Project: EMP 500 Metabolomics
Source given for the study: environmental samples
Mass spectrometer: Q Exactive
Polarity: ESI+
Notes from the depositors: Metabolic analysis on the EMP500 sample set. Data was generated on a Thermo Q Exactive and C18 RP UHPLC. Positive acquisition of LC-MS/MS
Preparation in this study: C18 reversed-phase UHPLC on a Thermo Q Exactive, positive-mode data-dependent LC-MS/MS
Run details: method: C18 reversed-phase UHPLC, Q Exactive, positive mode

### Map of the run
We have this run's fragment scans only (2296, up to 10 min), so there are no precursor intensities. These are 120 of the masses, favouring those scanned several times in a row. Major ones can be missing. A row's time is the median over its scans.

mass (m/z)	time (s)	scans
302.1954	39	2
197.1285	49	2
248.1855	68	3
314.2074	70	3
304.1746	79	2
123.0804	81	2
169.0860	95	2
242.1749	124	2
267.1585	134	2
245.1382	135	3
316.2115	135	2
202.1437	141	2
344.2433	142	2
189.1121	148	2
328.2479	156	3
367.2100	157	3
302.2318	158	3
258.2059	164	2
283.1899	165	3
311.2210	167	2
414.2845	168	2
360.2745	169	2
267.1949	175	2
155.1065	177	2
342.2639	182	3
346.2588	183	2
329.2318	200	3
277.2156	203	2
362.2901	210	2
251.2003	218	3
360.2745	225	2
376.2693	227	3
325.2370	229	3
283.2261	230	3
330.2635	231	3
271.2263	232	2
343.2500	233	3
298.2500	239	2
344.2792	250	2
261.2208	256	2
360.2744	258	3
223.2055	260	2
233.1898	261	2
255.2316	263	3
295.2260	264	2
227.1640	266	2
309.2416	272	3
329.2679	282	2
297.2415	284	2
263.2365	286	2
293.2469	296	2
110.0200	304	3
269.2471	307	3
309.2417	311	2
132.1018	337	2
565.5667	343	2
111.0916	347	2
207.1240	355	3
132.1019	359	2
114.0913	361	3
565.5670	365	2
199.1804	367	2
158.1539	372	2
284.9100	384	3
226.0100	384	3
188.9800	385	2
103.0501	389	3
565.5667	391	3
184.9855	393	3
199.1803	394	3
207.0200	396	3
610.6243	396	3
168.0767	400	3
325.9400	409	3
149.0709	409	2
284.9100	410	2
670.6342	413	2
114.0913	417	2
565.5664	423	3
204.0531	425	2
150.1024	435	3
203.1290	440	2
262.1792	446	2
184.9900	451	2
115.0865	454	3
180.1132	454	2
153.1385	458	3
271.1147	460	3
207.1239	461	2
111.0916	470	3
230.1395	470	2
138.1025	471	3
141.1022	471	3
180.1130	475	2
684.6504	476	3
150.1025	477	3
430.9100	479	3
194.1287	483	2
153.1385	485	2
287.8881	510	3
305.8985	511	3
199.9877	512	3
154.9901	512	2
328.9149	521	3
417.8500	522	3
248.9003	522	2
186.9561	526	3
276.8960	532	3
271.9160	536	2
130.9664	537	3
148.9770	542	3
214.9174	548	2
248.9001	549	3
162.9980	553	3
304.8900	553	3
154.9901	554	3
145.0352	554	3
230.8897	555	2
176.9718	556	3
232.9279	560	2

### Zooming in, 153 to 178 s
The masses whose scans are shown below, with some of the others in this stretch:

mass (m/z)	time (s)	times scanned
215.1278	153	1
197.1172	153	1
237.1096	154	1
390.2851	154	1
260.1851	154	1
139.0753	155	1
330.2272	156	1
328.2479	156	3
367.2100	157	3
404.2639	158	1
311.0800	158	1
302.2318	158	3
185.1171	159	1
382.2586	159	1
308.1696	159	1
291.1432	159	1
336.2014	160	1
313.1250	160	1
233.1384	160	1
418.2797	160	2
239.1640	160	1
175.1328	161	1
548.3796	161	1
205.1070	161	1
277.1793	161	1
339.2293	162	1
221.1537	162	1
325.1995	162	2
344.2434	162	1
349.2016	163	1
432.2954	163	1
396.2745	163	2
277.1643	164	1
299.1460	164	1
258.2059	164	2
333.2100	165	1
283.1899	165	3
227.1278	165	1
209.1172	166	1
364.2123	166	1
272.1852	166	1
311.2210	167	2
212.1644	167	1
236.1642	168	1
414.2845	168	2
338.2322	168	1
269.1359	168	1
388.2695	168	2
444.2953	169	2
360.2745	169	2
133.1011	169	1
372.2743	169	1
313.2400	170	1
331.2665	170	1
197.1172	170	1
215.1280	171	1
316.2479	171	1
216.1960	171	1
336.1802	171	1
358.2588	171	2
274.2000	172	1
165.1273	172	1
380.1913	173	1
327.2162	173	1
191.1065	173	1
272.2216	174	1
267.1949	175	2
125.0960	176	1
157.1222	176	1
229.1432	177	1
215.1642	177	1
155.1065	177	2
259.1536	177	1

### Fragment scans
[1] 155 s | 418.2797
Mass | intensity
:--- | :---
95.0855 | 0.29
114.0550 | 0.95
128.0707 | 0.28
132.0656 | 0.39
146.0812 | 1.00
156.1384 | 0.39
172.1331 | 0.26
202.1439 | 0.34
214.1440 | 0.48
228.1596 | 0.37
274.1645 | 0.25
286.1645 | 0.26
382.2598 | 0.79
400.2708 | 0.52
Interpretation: Ion formula probably C21H40NO7+.
Peak formulas, by exact mass:
- 95.0855 C7H11+
- 114.0550 C5H8NO2+
- 128.0707 C6H10NO2+
- 132.0656 C5H10NO3+
- 146.0812 C6H12NO3+
- 156.1384 C9H18NO+
- 172.1331 C9H18NO2+
- 202.1439 C10H20NO3+
- 214.1440 C11H20NO3+
- 228.1596 C12H22NO3+ (loss of C9H18O4)
- 274.1645 C13H24NO5+ (loss of C8H16O2)
- 286.1645 C14H24NO5+ (loss of C7H16O2)
- 382.2598 C21H36NO5+ (loss of 2 H2O)
- 400.2708 C21H38NO6+ (loss of H2O)

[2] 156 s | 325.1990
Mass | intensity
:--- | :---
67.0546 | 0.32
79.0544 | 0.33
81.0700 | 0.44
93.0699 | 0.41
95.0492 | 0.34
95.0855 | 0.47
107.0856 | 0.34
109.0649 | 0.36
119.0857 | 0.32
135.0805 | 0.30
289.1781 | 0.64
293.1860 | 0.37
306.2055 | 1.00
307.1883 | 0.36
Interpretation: Losses from the precursor: H2O to 307.1883, 2 H2O to 289.1781. Fragments with one fitting formula: 119.0857 C9H11+, 109.0649 C7H9O+, 107.0856 C8H11+, 95.0855 C7H11+, 95.0492 C6H7O+, 93.0699 C7H9+, 81.0700 C6H9+, 79.0544 C6H7+, 67.0546 C5H7+.

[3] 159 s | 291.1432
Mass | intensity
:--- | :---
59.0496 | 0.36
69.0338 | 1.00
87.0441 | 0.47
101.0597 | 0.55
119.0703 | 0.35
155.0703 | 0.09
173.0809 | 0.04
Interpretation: Tentatively COC(=O)CC(C)OC(=O)CC(C)OC(=O)CC(C)O (C13H22O7, [M+H]+). Likely class: Carboxylic acids and derivatives.
Peak formulas, by exact mass:
- 59.0496 C3H7O+
- 69.0338 C4H5O+
- 87.0441 C4H7O2+
- 101.0597 C5H9O2+ (loss of C8H14O5)
- 119.0703 C5H11O3+ (loss of C8H12O4)
- 155.0703 C8H11O3+ (loss of C5H12O4)
- 173.0809 C8H13O4+ (loss of C5H10O3)
Candidates for C13H22O7 [M+H]+, with the chance of each:
- COC(=O)CC(C)OC(=O)CC(C)OC(=O)CC(C)O (0.54)
- 3-[3-(4-hydroxybutanoyloxy)pentanoyloxy]butanoic acid, CCC(CC(=O)OC(C)CC(=O)O)OC(=O)CCCO (0.04)
- not listed (0.42)

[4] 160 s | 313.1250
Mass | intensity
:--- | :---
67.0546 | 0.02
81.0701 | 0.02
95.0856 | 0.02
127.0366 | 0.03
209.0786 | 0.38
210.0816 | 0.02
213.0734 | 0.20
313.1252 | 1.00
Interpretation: Elutes with scan 3, and together they fit one molecule, C13H22O7, as [M+H]+ there and [M+Na]+ here. Tentatively COC(=O)CC(C)OC(=O)CC(C)OC(=O)CC(C)O (C13H22O7, [M+Na]+).
Peak formulas, by exact mass:
- 67.0546 C5H7+
- 81.0701 C6H9+
- 95.0856 C7H11+
- 127.0366 C4H8NaO3+ (loss of C9H14O4)
- 209.0786 C9H14NaO4+ (loss of C4H8O3)
- 213.0734 C8H14NaO5+ (loss of C5H8O2)
- 313.1252 precursor
Candidates for C13H22O7 [M+Na]+, with the chance of each:
- COC(=O)CC(C)OC(=O)CC(C)OC(=O)CC(C)O (0.58)
- not listed (0.42)

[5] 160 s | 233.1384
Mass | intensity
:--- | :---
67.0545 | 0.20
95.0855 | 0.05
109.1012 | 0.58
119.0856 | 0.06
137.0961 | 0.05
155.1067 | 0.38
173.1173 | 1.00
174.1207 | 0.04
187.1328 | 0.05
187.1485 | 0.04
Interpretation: C11H21O5+; most likely C11H20O5 as [M+H]+. No structure assigned.
Peak formulas, by exact mass:
- 67.0545 C5H7+ (loss of C6H14O5)
- 95.0855 C7H11+ (loss of C4H10O5)
- 109.1012 C8H13+ (loss of C3H8O5)
- 119.0856 C9H11+
- 137.0961 C9H13O+
- 155.1067 C9H15O2+ (loss of C2H6O3)
- 173.1173 C9H17O3+ (loss of C2H4O2)
- 187.1328 C10H19O3+ (loss of CH2O2)

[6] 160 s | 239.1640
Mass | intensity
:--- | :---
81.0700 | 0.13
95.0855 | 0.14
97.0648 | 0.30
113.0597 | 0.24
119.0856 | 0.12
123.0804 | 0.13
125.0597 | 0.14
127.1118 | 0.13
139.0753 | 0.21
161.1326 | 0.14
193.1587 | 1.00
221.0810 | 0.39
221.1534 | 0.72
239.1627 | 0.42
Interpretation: Ion formula C14H23O3+; adduct and structure open.
Peak formulas, by exact mass:
- 81.0700 C6H9+ (loss of C8H14O3)
- 95.0855 C7H11+ (loss of C7H12O3)
- 97.0648 C6H9O+ (loss of C8H14O2)
- 113.0597 C6H9O2+ (loss of C8H14O)
- 119.0856 C9H11+ (loss of C5H12O3)
- 123.0804 C8H11O+ (loss of C6H12O2)
- 125.0597 C7H9O2+ (loss of C7H14O)
- 127.1118 C8H15O+ (loss of C6H8O2)
- 139.0753 C8H11O2+ (loss of C6H12O)
- 161.1326 C12H17+ (loss of C2H6O3)
- 193.1587 C13H21O+ (loss of CH2O2)
- 221.1534 C14H21O2+ (loss of H2O)
- 239.1627 precursor
Candidates for C14H22O3 [M+H]+, with the chance of each:
- 3,4-Dimethyl-5-pentyl-2-furanpropanoic acid, CCCCCc1oc(CCC(=O)O)c(C)c1C (0.07)
- not listed (0.93)

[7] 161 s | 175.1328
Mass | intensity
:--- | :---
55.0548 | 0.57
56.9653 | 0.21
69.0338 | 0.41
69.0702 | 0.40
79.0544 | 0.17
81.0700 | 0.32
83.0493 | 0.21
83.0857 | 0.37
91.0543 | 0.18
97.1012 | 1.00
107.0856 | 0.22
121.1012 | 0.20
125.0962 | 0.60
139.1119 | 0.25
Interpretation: C9H19O3+; most likely C9H18O3 as [M+H]+. No structure assigned.
Peak formulas, by exact mass:
- 55.0548 C4H7+ (loss of C5H12O3)
- 69.0338 C4H5O+
- 69.0702 C5H9+ (loss of C4H10O3)
- 79.0544 C6H7+
- 81.0700 C6H9+
- 83.0493 C5H7O+
- 83.0857 C6H11+ (loss of C3H8O3)
- 91.0543 C7H7+
- 97.1012 C7H13+ (loss of C2H6O3)
- 107.0856 C8H11+
- 125.0962 C8H13O+
- 139.1119 C9H15O+ (loss of 2 H2O)

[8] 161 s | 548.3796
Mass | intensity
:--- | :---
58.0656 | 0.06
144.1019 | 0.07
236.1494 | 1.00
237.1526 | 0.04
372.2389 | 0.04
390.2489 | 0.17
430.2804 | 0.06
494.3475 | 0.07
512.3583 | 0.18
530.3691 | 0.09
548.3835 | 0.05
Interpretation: C28H54NO9+; most likely C28H53NO9 as [M+H]+. No structure assigned.
Peak formulas, by exact mass:
- 58.0656 C3H8N+
- 144.1019 C7H14NO2+
- 236.1494 C10H22NO5+
- 372.2389 C19H34NO6+ (loss of C9H20O3)
- 390.2489 C19H36NO7+ (loss of C9H18O2)
- 430.2804 C22H40NO7+ (loss of C6H14O2)
- 494.3475 C28H48NO6+ (loss of 3 H2O)
- 512.3583 C28H50NO7+ (loss of 2 H2O)
- 530.3691 C28H52NO8+ (loss of H2O)
- 548.3835 precursor

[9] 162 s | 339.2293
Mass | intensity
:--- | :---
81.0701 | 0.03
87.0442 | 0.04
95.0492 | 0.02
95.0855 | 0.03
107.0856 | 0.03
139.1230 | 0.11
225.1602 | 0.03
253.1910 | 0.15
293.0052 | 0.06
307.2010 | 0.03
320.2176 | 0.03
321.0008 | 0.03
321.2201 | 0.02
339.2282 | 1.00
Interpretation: Losses from the precursor: H2O to 321.2201. Fragments with one fitting formula: 139.1230 C8H15N2+, 107.0856 C8H11+, 95.0855 C7H11+, 95.0492 C6H7O+, 87.0442 C4H7O2+, 81.0701 C6H9+.

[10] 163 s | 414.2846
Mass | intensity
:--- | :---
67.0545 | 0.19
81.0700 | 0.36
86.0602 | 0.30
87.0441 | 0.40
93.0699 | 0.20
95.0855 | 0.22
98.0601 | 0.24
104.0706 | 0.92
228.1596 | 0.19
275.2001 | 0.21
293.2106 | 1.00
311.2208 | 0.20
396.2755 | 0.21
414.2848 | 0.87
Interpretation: Ion formula probably C22H40NO6+.
Peak formulas, by exact mass:
- 67.0545 C5H7+
- 81.0700 C6H9+
- 86.0602 C4H8NO+
- 87.0441 C4H7O2+
- 93.0699 C7H9+
- 95.0855 C7H11+
- 98.0601 C5H8NO+
- 104.0706 C4H10NO2+
- 228.1596 C12H22NO3+ (loss of C10H18O3)
- 293.2106 C18H29O3+ (loss of C4H11NO3)
- 311.2208 C18H31O4+ (loss of C4H9NO2)
- 396.2755 C22H38NO5+ (loss of H2O)
- 414.2848 precursor

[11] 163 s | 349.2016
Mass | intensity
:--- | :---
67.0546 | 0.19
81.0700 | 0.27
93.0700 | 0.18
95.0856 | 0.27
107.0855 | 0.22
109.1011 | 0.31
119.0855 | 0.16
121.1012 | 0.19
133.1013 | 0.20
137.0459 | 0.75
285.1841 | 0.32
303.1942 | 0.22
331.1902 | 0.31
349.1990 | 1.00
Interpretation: Ion formula probably C20H29O5+.
Peak formulas, by exact mass:
- 67.0546 C5H7+
- 81.0700 C6H9+
- 93.0700 C7H9+
- 95.0856 C7H11+
- 107.0855 C8H11+
- 109.1011 C8H13+
- 119.0855 C9H11+
- 133.1013 C10H13+
- 285.1841 C19H25O2+ (loss of CH2O2 + H2O)
- 303.1942 C19H27O3+ (loss of CH2O2)
- 331.1902 C20H27O4+ (loss of H2O)
- 349.1990 precursor

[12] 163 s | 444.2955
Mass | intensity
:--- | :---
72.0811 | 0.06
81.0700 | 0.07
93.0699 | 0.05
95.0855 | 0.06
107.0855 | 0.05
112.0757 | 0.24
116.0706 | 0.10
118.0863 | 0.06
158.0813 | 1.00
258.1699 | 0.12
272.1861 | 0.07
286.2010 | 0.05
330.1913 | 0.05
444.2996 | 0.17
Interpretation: Ion formula probably C23H42NO7+.
Peak formulas, by exact mass:
- 72.0811 C4H10N+
- 81.0700 C6H9+
- 93.0699 C7H9+
- 95.0855 C7H11+
- 107.0855 C8H11+
- 112.0757 C6H10NO+
- 116.0706 C5H10NO2+
- 118.0863 C5H12NO2+
- 158.0813 C7H12NO3+
- 258.1699 C13H24NO4+ (loss of C10H18O3)
- 272.1861 C14H26NO4+ (loss of C9H16O3)
- 286.2010 C15H28NO4+ (loss of C8H14O3)
- 330.1913 C16H28NO6+ (loss of C7H14O)
- 444.2996 precursor

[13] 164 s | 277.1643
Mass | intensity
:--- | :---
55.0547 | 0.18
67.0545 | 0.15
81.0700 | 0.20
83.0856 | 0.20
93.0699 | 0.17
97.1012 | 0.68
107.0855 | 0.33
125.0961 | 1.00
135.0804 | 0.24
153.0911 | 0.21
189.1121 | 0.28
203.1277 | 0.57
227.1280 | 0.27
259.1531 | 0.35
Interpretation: C13H25O6+; most likely C13H24O6 as [M+H]+. No structure assigned.
Peak formulas, by exact mass:
- 55.0547 C4H7+
- 67.0545 C5H7+
- 81.0700 C6H9+ (loss of C7H16O6)
- 83.0856 C6H11+ (loss of C7H14O6)
- 93.0699 C7H9+
- 97.1012 C7H13+ (loss of C6H12O6)
- 107.0855 C8H11+
- 125.0961 C8H13O+ (loss of C5H12O5)
- 135.0804 C9H11O+
- 189.1121 C9H17O4+ (loss of C4H8O2)
- 203.1277 C10H19O4+ (loss of C3H6O2)
- 227.1280 C12H19O4+
- 259.1531 C13H23O5+ (loss of H2O)
Candidates for C13H24O6 [M+H]+, with the chance of each:
- 9-O-(2,3-dihydroxypropyl) 1-O-methyl nonanedioate, COC(=O)CCCCCCCC(=O)OCC(O)CO (in silico) (0.14)
- not listed (0.86)

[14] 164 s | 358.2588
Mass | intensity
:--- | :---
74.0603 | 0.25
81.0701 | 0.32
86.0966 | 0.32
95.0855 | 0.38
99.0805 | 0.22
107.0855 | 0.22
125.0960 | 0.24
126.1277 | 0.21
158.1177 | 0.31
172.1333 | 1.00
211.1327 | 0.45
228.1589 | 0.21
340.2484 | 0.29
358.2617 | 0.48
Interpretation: Ion formula C19H36NO5+; adduct and structure open.
Peak formulas, by exact mass:
- 74.0603 C3H8NO+
- 81.0701 C6H9+
- 86.0966 C5H12N+
- 95.0855 C7H11+
- 99.0805 C6H11O+
- 107.0855 C8H11+
- 125.0960 C8H13O+
- 126.1277 C8H16N+
- 158.1177 C8H16NO2+
- 172.1333 C9H18NO2+ (loss of C10H18O3)
- 211.1327 C12H19O3+ (loss of C7H17NO2)
- 228.1589 C12H22NO3+ (loss of C7H14O2)
- 340.2484 C19H34NO4+ (loss of H2O)
- 358.2617 precursor

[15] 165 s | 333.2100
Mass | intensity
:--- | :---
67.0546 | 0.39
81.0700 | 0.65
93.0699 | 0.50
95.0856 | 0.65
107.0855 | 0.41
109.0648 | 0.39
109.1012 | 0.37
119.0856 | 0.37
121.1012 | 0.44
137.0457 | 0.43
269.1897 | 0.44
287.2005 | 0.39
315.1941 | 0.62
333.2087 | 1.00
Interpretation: Ion formula probably C16H30NO6+. What was isolated is the M+1 isotope of that ion.

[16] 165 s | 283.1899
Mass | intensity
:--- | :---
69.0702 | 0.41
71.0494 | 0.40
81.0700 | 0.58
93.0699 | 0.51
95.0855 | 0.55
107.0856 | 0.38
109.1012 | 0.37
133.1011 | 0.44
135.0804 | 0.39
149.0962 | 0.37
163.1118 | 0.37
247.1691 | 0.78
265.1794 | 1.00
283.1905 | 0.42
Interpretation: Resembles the [M+H-H2O]+ spectrum of FA 18:2;O3 (m/z 311.2217); the precursor differs by -C2H4. 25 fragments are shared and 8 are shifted. Ion formula C16H27O4+. Treat the relationship as a lead only.
Peak formulas, by exact mass:
- 69.0702 C5H9+
- 81.0700 C6H9+
- 93.0699 C7H9+ (loss of C9H18O4)
- 95.0855 C7H11+ (loss of C9H16O4)
- 107.0856 C8H11+ (loss of C8H16O4)
- 109.1012 C8H13+ (loss of C8H14O4)
- 133.1011 C10H13+ (loss of C6H14O4)
- 135.0804 C9H11O+ (loss of C7H16O3)
- 149.0962 C10H13O+ (loss of C6H14O3)
- 163.1118 C11H15O+ (loss of C5H12O3)
- 247.1691 C16H23O2+ (loss of 2 H2O)
- 265.1794 C16H25O3+ (loss of H2O)
- 283.1905 precursor

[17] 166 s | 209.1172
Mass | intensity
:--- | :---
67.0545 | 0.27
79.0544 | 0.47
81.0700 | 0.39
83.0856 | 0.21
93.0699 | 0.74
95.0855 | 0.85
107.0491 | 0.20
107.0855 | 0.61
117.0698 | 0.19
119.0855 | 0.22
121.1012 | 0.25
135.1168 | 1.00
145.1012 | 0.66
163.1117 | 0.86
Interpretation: Ion formula C12H17O3+; adduct and structure open.
Peak formulas, by exact mass:
- 67.0545 C5H7+ (loss of C7H10O3)
- 79.0544 C6H7+ (loss of C6H10O3)
- 81.0700 C6H9+ (loss of C6H8O3)
- 83.0856 C6H11+ (loss of C6H6O3)
- 93.0699 C7H9+ (loss of C5H8O3)
- 95.0855 C7H11+ (loss of C5H6O3)
- 107.0491 C7H7O+ (loss of C5H10O2)
- 107.0855 C8H11+ (loss of C4H6O3)
- 117.0698 C9H9+ (loss of C3H8O3)
- 119.0855 C9H11+ (loss of C3H6O3)
- 135.1168 C10H15+ (loss of C2H2O3)
- 145.1012 C11H13+ (loss of CH2O2 + H2O)
- 163.1117 C11H15O+ (loss of CH2O2)

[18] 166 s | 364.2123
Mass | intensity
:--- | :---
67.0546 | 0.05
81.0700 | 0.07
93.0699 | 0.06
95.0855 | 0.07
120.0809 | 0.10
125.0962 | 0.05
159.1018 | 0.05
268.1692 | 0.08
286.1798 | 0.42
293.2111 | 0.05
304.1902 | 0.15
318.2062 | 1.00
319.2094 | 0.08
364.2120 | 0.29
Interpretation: C20H30NO5+; most likely C20H29NO5 as [M+H]+. No structure assigned. Likely class: Carboxylic acids and derivatives.
Peak formulas, by exact mass:
- 67.0546 C5H7+
- 81.0700 C6H9+
- 93.0699 C7H9+
- 95.0855 C7H11+
- 120.0809 C8H10N+
- 125.0962 C8H13O+
- 159.1018 C8H15O3+
- 268.1692 C18H22NO+
- 286.1798 C18H24NO2+ (loss of C2H6O3)
- 293.2111 C18H29O3+ (loss of C2HNO2)
- 304.1902 C18H26NO3+ (loss of C2H4O2)
- 318.2062 C19H28NO3+ (loss of CH2O2)
- 364.2120 precursor

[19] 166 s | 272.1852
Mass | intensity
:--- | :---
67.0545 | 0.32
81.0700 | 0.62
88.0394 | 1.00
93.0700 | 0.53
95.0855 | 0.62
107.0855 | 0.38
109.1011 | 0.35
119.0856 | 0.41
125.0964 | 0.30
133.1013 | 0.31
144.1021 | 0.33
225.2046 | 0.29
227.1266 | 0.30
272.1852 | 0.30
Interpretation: Ion formula C14H26NO4+; adduct and structure open.
Peak formulas, by exact mass:
- 67.0545 C5H7+
- 81.0700 C6H9+ (loss of C8H17NO4)
- 88.0394 C3H6NO2+ (loss of C11H20O2)
- 93.0700 C7H9+ (loss of C7H17NO4)
- 95.0855 C7H11+ (loss of C7H15NO4)
- 107.0855 C8H11+ (loss of C6H15NO4)
- 109.1011 C8H13+ (loss of C6H13NO4)
- 119.0856 C9H11+
- 125.0964 C8H13O+ (loss of C6H13NO3)
- 133.1013 C10H13+
- 144.1021 C7H14NO2+ (loss of C7H12O2)
- 272.1852 precursor

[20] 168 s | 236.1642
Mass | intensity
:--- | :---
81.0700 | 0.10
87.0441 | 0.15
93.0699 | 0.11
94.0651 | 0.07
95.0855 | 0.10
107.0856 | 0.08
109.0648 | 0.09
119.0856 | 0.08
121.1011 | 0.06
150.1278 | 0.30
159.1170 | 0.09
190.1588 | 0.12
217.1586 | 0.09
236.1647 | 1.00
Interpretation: C14H22NO2+; most likely C14H21NO2 as [M+H]+. No structure assigned.
Peak formulas, by exact mass:
- 81.0700 C6H9+ (loss of C8H13NO2)
- 87.0441 C4H7O2+ (loss of C10H15N)
- 93.0699 C7H9+ (loss of C7H13NO2)
- 94.0651 C6H8N+ (loss of C8H14O2)
- 95.0855 C7H11+ (loss of C7H11NO2)
- 107.0856 C8H11+ (loss of C6H11NO2)
- 109.0648 C7H9O+ (loss of C7H13NO)
- 119.0856 C9H11+ (loss of C5H11NO2)
- 150.1278 C10H16N+ (loss of C4H6O2)
- 159.1170 C12H15+ (loss of C2H7NO2)
- 190.1588 C13H20N+ (loss of CH2O2)
- 236.1647 precursor

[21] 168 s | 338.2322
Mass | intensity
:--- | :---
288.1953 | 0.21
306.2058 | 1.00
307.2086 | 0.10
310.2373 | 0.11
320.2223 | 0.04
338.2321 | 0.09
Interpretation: C19H32NO4+; most likely C19H31NO4 as [M+H]+. No structure assigned.
Peak formulas, by exact mass:
- 288.1953 C18H26NO2+
- 306.2058 C18H28NO3+ (loss of CH4O)
- 310.2373 C18H32NO3+ (loss of CO)
- 320.2223 C19H30NO3+ (loss of H2O)
- 338.2321 precursor
Candidates for C19H31NO4 [M+H]+, with the chance of each:
- CCCCCC(O)C=Cc1ocnc1CCCCCCC(=O)OC (0.51)
- not listed (0.49)

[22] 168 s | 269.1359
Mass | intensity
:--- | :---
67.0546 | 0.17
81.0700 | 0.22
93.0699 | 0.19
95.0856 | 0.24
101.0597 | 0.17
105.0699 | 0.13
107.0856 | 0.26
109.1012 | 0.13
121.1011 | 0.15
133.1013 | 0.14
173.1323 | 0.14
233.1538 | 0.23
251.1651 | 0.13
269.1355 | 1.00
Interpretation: Ion formula C12H22NaO5+; adduct and structure open. Another ion of the same compound would help confirm this.
Peak formulas, by exact mass:
- 67.0546 C5H7+
- 81.0700 C6H9+ (loss of C6H13NaO5)
- 93.0699 C7H9+
- 95.0856 C7H11+ (loss of C5H11NaO5)
- 101.0597 C5H9O2+ (loss of C7H13NaO3)
- 105.0699 C8H9+
- 107.0856 C8H11+
- 109.1012 C8H13+ (loss of C4H9NaO5)
- 133.1013 C10H13+
- 269.1355 precursor

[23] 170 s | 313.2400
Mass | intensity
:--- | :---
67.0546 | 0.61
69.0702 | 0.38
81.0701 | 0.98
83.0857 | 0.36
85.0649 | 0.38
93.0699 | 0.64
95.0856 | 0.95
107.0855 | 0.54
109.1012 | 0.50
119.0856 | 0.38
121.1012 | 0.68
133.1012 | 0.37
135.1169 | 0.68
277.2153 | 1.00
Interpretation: Fragments with one fitting formula: 135.1169 C10H15+, 109.1012 C8H13+, 107.0855 C8H11+, 95.0856 C7H11+, 93.0699 C7H9+, 85.0649 C5H9O+, 83.0857 C6H11+, 81.0701 C6H9+, 69.0702 C5H9+, 67.0546 C5H7+.

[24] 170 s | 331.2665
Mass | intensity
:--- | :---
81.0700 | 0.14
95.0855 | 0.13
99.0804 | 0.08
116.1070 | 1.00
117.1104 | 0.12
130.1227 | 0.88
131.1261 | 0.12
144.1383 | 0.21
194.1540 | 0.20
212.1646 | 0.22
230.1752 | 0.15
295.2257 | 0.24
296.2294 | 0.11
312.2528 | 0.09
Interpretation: Fragments with one fitting formula: 130.1227 C7H16NO+, 116.1070 C6H14NO+, 99.0804 C6H11O+, 95.0855 C7H11+, 81.0700 C6H9+.

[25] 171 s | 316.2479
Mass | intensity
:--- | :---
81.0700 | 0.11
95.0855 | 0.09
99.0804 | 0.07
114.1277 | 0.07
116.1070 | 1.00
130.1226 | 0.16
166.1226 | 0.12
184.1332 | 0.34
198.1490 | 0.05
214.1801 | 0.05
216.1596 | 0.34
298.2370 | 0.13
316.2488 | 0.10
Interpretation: Ion formula probably C17H34NO4+.
Peak formulas, by exact mass:
- 81.0700 C6H9+
- 95.0855 C7H11+
- 99.0804 C6H11O+
- 114.1277 C7H16N+
- 116.1070 C6H14NO+
- 130.1226 C7H16NO+ (loss of C10H18O3)
- 166.1226 C10H16NO+
- 184.1332 C10H18NO2+ (loss of C7H16O2)
- 198.1490 C11H20NO2+ (loss of C6H14O2)
- 214.1801 C12H24NO2+ (loss of C5H10O2)
- 216.1596 C11H22NO3+ (loss of C6H12O)
- 298.2370 C17H32NO3+ (loss of H2O)
- 316.2488 precursor

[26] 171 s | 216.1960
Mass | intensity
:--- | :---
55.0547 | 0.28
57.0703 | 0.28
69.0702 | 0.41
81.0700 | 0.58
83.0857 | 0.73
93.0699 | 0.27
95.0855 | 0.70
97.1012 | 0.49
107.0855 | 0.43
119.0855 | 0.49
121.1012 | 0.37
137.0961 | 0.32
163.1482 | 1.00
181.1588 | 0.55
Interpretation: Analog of 12-Hydroxy lauric acid (O=C(O)CCCCCCCCCCCO); mass difference -0.9840, +HN -O. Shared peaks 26, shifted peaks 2. Ion C12H26NO2+, neutral C12H25NO2. Most simply O replaced by NH (such as acid to amide), position undetermined. The scaffold is a hypothesis.
Peak formulas, by exact mass:
- 55.0547 C4H7+ (loss of C8H19NO2)
- 57.0703 C4H9+ (loss of C8H17NO2)
- 69.0702 C5H9+ (loss of C7H17NO2)
- 81.0700 C6H9+
- 83.0857 C6H11+ (loss of C6H15NO2)
- 93.0699 C7H9+
- 95.0855 C7H11+
- 97.1012 C7H13+ (loss of C5H13NO2)
- 107.0855 C8H11+
- 163.1482 C12H19+ (loss of 2 H2O + NH3)
- 181.1588 C12H21O+ (loss of H2O + NH3)

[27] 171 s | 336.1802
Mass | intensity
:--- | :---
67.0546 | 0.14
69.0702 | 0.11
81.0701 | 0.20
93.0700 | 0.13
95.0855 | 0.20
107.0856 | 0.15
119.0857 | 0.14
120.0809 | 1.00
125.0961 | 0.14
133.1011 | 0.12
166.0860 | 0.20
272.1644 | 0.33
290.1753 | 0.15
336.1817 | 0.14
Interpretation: C18H26NO5+; most likely C18H25NO5 as [M+H]+. No structure assigned. Likely class: Carboxylic acids and derivatives.
Peak formulas, by exact mass:
- 67.0546 C5H7+
- 69.0702 C5H9+
- 81.0701 C6H9+
- 93.0700 C7H9+
- 95.0855 C7H11+
- 107.0856 C8H11+
- 119.0857 C9H11+
- 120.0809 C8H10N+
- 125.0961 C8H13O+
- 133.1011 C10H13+
- 166.0860 C9H12NO2+ (loss of C9H14O3)
- 272.1644 C17H22NO2+ (loss of CH2O2 + H2O)
- 290.1753 C17H24NO3+ (loss of CH2O2)
- 336.1817 precursor
Candidates for C18H25NO5 [M+H]+, with the chance of each:
- 9-[[(1S)-1-carboxy-2-phenylethyl]amino]-9-oxononanoic acid, O=C(O)CCCCCCCC(=O)NC(Cc1ccccc1)C(=O)O (in silico) (0.19)
- not listed (0.81)

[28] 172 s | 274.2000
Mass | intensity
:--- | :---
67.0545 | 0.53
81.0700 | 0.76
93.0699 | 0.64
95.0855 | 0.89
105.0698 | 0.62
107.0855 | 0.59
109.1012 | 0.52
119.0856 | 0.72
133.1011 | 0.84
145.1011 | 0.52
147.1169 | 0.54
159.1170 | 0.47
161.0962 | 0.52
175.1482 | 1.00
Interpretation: Ion formula C14H28NO4+; adduct and structure open.
Peak formulas, by exact mass:
- 67.0545 C5H7+
- 81.0700 C6H9+ (loss of C8H19NO4)
- 93.0699 C7H9+
- 95.0855 C7H11+ (loss of C7H17NO4)
- 105.0698 C8H9+
- 107.0855 C8H11+
- 109.1012 C8H13+ (loss of C6H15NO4)
- 119.0856 C9H11+
- 133.1011 C10H13+
- 145.1011 C11H13+
- 147.1169 C11H15+
- 159.1170 C12H15+
- 161.0962 C11H13O+
- 175.1482 C13H19+

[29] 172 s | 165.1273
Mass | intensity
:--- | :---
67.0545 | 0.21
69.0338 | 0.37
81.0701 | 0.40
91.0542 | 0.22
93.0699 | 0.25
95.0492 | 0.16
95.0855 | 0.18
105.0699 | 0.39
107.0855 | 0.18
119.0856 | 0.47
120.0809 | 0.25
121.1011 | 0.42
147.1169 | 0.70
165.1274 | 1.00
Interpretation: The ion is best explained as C11H17O+.
Peak formulas, by exact mass:
- 67.0545 C5H7+ (loss of C6H10O)
- 69.0338 C4H5O+ (loss of C7H12)
- 81.0701 C6H9+ (loss of C5H8O)
- 91.0542 C7H7+ (loss of C4H10O)
- 93.0699 C7H9+ (loss of C4H8O)
- 95.0492 C6H7O+ (loss of C5H10)
- 95.0855 C7H11+ (loss of C4H6O)
- 105.0699 C8H9+ (loss of C3H8O)
- 107.0855 C8H11+ (loss of C3H6O)
- 119.0856 C9H11+ (loss of C2H6O)
- 147.1169 C11H15+ (loss of H2O)
- 165.1274 precursor

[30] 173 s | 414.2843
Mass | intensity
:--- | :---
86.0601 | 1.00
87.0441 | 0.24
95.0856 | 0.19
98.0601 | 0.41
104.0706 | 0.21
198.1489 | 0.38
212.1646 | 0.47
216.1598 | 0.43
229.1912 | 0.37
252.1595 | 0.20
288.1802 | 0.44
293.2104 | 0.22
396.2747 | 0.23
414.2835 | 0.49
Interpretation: Ion formula probably C22H40NO6+.
Peak formulas, by exact mass:
- 86.0601 C4H8NO+
- 87.0441 C4H7O2+
- 95.0856 C7H11+
- 98.0601 C5H8NO+
- 104.0706 C4H10NO2+
- 198.1489 C11H20NO2+
- 212.1646 C12H22NO2+
- 216.1598 C11H22NO3+ (loss of C11H18O3)
- 252.1595 C14H22NO3+ (loss of C8H18O3)
- 288.1802 C14H26NO5+ (loss of C8H14O)
- 293.2104 C18H29O3+ (loss of C4H11NO3)
- 396.2747 C22H38NO5+ (loss of H2O)
- 414.2835 precursor

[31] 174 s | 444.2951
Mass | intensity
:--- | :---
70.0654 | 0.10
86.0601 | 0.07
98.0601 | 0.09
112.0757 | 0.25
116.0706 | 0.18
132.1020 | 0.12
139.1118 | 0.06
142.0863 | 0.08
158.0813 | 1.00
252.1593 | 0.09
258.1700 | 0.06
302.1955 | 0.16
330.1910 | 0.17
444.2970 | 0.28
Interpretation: Ion formula C23H42NO7+; adduct and structure open. This scan alone may not settle the call.
Peak formulas, by exact mass:
- 139.1118 C9H15O+
- 158.0813 C7H12NO3+
- 252.1593 C14H22NO3+ (loss of C9H20O4)
- 258.1700 C13H24NO4+ (loss of C10H18O3)
- 302.1955 C15H28NO5+ (loss of C8H14O2)
- 330.1910 C16H28NO6+ (loss of C7H14O)
- 444.2970 precursor

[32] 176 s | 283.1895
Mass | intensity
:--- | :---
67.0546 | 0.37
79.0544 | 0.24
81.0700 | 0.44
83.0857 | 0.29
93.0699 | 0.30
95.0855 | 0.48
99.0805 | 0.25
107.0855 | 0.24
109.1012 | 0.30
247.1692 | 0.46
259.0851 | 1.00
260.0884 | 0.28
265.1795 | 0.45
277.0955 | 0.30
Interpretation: Ion formula C16H27O4+; adduct and structure open.
Peak formulas, by exact mass:
- 67.0546 C5H7+
- 79.0544 C6H7+
- 81.0700 C6H9+
- 83.0857 C6H11+
- 93.0699 C7H9+ (loss of C9H18O4)
- 95.0855 C7H11+ (loss of C9H16O4)
- 99.0805 C6H11O+ (loss of C10H16O3)
- 107.0855 C8H11+ (loss of C8H16O4)
- 109.1012 C8H13+ (loss of C8H14O4)
- 247.1692 C16H23O2+ (loss of 2 H2O)
- 265.1795 C16H25O3+ (loss of H2O)

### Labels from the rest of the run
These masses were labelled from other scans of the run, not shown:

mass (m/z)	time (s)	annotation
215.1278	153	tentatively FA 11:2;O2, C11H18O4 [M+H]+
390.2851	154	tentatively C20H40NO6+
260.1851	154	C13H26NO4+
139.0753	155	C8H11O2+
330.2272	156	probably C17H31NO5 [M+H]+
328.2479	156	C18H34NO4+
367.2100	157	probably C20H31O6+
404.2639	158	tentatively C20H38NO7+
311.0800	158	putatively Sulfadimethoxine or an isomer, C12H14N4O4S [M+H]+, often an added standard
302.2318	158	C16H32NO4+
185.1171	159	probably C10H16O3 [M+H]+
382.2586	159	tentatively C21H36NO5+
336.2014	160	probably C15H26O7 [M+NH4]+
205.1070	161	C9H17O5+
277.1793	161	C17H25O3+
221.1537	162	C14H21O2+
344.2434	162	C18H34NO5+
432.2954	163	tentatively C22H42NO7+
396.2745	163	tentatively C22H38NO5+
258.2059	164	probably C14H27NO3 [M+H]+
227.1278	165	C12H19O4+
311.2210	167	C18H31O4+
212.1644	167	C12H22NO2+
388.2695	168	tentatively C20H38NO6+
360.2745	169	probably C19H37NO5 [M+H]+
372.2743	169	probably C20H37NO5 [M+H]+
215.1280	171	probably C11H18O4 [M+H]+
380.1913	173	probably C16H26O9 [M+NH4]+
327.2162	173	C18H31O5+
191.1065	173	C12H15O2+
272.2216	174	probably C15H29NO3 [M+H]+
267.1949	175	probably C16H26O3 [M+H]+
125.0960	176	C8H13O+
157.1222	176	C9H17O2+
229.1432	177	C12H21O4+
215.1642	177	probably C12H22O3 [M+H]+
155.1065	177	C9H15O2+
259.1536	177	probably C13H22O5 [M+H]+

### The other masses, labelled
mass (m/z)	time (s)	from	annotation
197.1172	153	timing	probably [M+H-H2O]+ of the molecule that gives 215.1278 (tentatively FA 11:2;O2)
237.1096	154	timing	probably [M+Na]+ of the molecule that gives 215.1278 (tentatively FA 11:2;O2)
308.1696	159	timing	probably [M+NH4]+ of the molecule that gives 291.1432 (tentatively COC(=O)CC(C)OC(=O)CC(C)OC(=O)CC(C)O)
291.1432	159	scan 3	tentatively COC(=O)CC(C)OC(=O)CC(C)OC(=O)CC(C)O, C13H22O7 [M+H]+
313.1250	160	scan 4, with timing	probably [M+Na]+ of the molecule that gives 291.1432 (tentatively COC(=O)CC(C)OC(=O)CC(C)OC(=O)CC(C)O)
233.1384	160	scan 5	probably C11H20O5 [M+H]+
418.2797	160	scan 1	tentatively C21H40NO7+
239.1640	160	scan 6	C14H23O3+
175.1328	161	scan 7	probably C9H18O3 [M+H]+
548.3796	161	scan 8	probably C28H53NO9 [M+H]+
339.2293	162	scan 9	unknown
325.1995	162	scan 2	unknown
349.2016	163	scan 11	tentatively C20H29O5+
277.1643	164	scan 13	probably C13H24O6 [M+H]+
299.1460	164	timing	probably [M+Na]+ of the molecule that gives 277.1643 (C13H24O6)
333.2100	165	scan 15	perhaps an isotope peak of C16H30NO6+
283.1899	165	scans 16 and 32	C16H27O4+
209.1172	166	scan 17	C12H17O3+
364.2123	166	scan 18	probably C20H29NO5 [M+H]+
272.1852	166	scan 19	C14H26NO4+
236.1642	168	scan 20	probably C14H21NO2 [M+H]+
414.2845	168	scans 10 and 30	tentatively C22H40NO6+
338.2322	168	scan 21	probably C19H31NO4 [M+H]+
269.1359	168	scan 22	probably C12H22NaO5+
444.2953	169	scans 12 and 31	tentatively C23H42NO7+
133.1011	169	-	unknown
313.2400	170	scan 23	unknown
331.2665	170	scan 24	unknown
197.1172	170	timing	probably [M+H-H2O]+ of the molecule that gives 215.1280 (C11H18O4)
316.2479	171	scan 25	tentatively C17H34NO4+
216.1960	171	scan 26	C12H26NO2+
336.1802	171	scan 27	probably C18H25NO5 [M+H]+
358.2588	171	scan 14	C19H36NO5+
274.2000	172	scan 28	C14H28NO4+
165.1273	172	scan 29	C11H17O+

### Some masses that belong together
- At 153 s, 3 masses probably come from one molecule, tentatively FA 11:2;O2 (C11H18O4): 215.1278 [M+H]+, 237.1096 [M+Na]+ and 197.1172 [M+H-H2O]+.
- At 159 s, 3 masses probably come from one molecule, tentatively COC(=O)CC(C)OC(=O)CC(C)OC(=O)CC(C)O (C13H22O7): 291.1432 [M+H]+, 313.1250 [M+Na]+ and 308.1696 [M+NH4]+.
- At 164 s, 2 masses probably come from one molecule, C13H24O6: 277.1643 [M+H]+ and 299.1460 [M+Na]+.
- At 171 s, 2 masses probably come from one molecule, C11H18O4: 215.1280 [M+H]+ and 197.1172 [M+H-H2O]+.